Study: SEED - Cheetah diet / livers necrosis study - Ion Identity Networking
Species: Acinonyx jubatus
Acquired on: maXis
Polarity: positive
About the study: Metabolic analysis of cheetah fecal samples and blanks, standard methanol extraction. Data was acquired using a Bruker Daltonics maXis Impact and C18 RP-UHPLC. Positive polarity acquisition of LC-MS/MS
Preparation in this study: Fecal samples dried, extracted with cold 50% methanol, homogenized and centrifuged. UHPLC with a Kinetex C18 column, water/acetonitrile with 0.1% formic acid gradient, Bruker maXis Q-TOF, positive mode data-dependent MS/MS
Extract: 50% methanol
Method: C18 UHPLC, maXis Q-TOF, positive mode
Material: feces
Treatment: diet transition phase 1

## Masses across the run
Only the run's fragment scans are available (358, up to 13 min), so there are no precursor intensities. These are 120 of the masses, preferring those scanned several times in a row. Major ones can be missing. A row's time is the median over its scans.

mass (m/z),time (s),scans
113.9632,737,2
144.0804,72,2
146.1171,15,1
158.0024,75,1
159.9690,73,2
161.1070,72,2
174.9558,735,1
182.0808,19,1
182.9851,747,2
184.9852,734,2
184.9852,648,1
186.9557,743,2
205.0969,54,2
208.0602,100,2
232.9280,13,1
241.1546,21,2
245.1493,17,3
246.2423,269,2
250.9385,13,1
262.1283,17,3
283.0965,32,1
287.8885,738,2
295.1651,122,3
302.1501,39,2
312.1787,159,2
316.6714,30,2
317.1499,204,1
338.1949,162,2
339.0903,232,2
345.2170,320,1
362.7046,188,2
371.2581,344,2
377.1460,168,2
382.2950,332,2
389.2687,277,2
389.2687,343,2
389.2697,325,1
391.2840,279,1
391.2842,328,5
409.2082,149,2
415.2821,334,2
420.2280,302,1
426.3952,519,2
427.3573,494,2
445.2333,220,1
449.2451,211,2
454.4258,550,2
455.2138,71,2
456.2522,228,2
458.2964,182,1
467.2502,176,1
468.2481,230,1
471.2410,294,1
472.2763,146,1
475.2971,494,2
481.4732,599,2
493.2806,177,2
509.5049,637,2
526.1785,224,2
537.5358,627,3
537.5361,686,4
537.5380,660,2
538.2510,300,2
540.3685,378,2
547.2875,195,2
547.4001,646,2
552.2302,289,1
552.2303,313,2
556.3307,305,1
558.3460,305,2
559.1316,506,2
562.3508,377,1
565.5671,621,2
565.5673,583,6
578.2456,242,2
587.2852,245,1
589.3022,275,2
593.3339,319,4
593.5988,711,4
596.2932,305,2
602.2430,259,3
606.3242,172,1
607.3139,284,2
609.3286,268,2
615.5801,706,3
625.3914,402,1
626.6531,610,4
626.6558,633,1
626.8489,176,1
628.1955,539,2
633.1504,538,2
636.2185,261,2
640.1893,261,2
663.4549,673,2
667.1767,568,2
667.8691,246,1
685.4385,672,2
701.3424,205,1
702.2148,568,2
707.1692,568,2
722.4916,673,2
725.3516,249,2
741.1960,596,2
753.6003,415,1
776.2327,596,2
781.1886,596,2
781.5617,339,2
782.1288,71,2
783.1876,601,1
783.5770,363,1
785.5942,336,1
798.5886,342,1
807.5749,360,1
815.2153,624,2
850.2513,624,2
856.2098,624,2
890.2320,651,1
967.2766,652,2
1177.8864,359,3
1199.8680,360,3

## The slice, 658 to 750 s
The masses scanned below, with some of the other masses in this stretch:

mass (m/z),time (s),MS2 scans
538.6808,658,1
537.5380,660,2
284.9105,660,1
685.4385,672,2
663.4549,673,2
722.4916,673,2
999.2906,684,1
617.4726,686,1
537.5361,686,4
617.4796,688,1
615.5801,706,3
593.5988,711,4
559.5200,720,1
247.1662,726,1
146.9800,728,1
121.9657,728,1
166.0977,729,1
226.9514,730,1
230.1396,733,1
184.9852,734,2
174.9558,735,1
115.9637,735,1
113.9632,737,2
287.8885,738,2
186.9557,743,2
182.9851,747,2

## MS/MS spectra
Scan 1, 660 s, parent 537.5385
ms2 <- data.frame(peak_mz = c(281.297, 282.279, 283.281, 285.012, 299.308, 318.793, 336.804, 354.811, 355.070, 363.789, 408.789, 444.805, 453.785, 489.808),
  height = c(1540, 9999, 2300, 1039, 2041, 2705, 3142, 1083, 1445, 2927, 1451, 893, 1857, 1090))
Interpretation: Likely N-[2-(hexadecanoylamino)ethyl]hexadecanamide, CCCCCCCCCCCCCCCC(=O)NCCNC(=O)CCCCCCCCCCCCCCC or a close isomer (C34H68N2O2, [M+H]+). Some main peaks are unassigned, so the spectrum may be mixed.

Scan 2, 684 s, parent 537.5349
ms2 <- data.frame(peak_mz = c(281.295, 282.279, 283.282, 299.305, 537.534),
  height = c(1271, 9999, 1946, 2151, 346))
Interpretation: Tentatively N-[2-(hexadecanoylamino)ethyl]hexadecanamide, CCCCCCCCCCCCCCCC(=O)NCCNC(=O)CCCCCCCCCCCCCCC or a related isomer (C34H68N2O2, [M+H]+). Likely class: Fatty Acyls.
Peak assignments:
537.534 precursor
299.305 C18H39N2O+
282.279 C18H36NO+
281.295 C18H37N2+

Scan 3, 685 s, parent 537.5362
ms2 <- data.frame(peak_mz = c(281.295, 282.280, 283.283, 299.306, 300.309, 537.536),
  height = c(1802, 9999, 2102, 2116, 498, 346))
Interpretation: Tentatively N-[2-(hexadecanoylamino)ethyl]hexadecanamide, CCCCCCCCCCCCCCCC(=O)NCCNC(=O)CCCCCCCCCCCCCCC or a related isomer (C34H68N2O2, [M+H]+).
Peak assignments:
537.536 precursor
299.306 C18H39N2O+
282.280 C18H36NO+
281.295 C18H37N2+

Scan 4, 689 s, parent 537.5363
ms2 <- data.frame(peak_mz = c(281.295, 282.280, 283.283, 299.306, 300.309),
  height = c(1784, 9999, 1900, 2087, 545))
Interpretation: Tentatively N-[2-(hexadecanoylamino)ethyl]hexadecanamide, CCCCCCCCCCCCCCCC(=O)NCCNC(=O)CCCCCCCCCCCCCCC or a related isomer (C34H68N2O2, [M+H]+). Likely class: Fatty Acyls.
Peak assignments:
299.306 C18H39N2O+
282.280 C18H36NO+
281.295 C18H37N2+

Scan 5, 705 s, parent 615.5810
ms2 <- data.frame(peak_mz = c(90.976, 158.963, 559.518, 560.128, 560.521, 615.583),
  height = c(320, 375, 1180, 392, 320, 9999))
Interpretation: Reads as inorganic or metal-containing ion.

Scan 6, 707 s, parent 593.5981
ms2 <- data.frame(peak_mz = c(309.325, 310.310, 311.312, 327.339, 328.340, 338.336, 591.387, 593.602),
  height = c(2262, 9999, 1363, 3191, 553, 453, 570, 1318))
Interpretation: Best ion formula, uncertain: C38H77N2O2+. This spectrum alone may not be enough to confirm it.
Structure candidates for C38H76N2O2 [M+H]+, most likely first:
CCCCCCCCCCCCCCCCCC(=O)NCCNC(=O)CCCCCCCCCCCCCCCCC 0.36
not listed 0.64
Peak assignments:
593.602 precursor
310.310 C20H40NO+
309.325 C20H41N2+

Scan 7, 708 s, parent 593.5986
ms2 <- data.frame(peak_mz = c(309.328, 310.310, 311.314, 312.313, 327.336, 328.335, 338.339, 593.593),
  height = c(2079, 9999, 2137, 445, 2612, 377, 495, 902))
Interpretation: Best ion formula, uncertain: C38H77N2O2+. This spectrum alone may not be enough to confirm it.
Structure candidates for C38H76N2O2 [M+H]+, most likely first:
CCCCCCCCCCCCCCCCCC(=O)NCCNC(=O)CCCCCCCCCCCCCCCCC 0.52
N-(2-aminoethyl)-N-octadecanoyloctadecanamide, CCCCCCCCCCCCCCCCCC(=O)N(CCN)C(=O)CCCCCCCCCCCCCCCCC 0.03
not listed 0.45
Peak assignments:
593.593 precursor
327.336 C20H43N2O+
310.310 C20H40NO+

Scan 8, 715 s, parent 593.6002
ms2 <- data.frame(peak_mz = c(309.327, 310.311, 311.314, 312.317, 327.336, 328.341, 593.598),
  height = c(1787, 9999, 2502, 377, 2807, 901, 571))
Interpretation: Best ion formula, uncertain: C38H77N2O2+. This spectrum alone may not be enough to confirm it.

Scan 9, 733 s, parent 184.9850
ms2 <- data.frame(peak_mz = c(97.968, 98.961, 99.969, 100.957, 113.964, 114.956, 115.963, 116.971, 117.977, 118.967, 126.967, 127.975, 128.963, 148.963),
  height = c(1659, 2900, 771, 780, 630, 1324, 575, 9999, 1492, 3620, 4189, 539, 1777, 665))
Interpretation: Reads as inorganic or metal-containing ion.

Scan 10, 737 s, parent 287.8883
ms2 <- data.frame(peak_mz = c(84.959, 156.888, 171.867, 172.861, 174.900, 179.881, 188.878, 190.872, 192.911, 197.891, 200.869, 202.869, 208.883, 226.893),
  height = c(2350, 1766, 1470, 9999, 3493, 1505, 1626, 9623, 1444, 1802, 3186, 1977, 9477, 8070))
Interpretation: Reads as inorganic or metal-containing ion.

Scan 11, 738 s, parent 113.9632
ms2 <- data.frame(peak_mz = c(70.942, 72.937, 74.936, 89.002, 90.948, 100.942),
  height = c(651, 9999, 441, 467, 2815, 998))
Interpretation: Reads as inorganic or metal-containing ion.

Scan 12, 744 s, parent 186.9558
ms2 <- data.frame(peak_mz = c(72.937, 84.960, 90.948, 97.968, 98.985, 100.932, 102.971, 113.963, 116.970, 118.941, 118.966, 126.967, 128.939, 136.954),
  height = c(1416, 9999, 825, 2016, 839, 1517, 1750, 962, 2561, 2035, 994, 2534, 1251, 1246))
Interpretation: Reads as inorganic or metal-containing ion.

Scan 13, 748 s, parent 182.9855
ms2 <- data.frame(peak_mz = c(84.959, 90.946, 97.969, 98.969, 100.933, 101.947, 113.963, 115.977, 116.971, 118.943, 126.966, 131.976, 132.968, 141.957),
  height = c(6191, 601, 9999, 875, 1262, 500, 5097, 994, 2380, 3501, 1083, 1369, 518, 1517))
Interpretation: Reads as inorganic or metal-containing ion.

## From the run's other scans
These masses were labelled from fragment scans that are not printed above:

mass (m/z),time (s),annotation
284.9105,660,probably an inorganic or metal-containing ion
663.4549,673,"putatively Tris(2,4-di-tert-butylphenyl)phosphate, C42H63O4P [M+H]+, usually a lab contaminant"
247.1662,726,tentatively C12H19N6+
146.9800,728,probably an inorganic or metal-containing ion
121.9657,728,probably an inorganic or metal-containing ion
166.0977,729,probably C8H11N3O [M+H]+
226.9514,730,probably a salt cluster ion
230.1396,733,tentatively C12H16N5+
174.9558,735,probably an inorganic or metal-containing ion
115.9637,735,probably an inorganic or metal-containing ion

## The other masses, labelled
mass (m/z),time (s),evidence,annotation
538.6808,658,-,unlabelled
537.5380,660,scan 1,"likely N-[2-(hexadecanoylamino)ethyl]hexadecanamide or an isomer, C34H68N2O2 [M+H]+ (the spectrum may be mixed), usually a lab contaminant"
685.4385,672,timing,"probably [M+Na]+ of the molecule that gives 663.4549 (putatively Tris(2,4-di-tert-butylphenyl)phosphate), usually a lab contaminant"
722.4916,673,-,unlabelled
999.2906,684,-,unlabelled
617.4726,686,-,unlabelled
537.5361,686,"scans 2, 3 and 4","tentatively N-[2-(hexadecanoylamino)ethyl]hexadecanamide or an isomer, C34H68N2O2 [M+H]+, usually a lab contaminant"
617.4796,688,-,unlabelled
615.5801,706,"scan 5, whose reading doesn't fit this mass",unlabelled
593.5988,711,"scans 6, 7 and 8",tentatively C38H77N2O2+
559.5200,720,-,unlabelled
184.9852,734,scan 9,probably an inorganic or metal-containing ion
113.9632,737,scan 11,probably an inorganic or metal-containing ion
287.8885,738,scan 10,probably an inorganic or metal-containing ion
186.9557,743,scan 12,probably an inorganic or metal-containing ion
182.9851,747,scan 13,probably an inorganic or metal-containing ion

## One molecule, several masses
- At 673 s, 2 masses probably come from one molecule, putatively Tris(2,4-di-tert-butylphenyl)phosphate (C42H63O4P), usually a lab contaminant: 663.4549 [M+H]+ and 685.4385 [M+Na]+.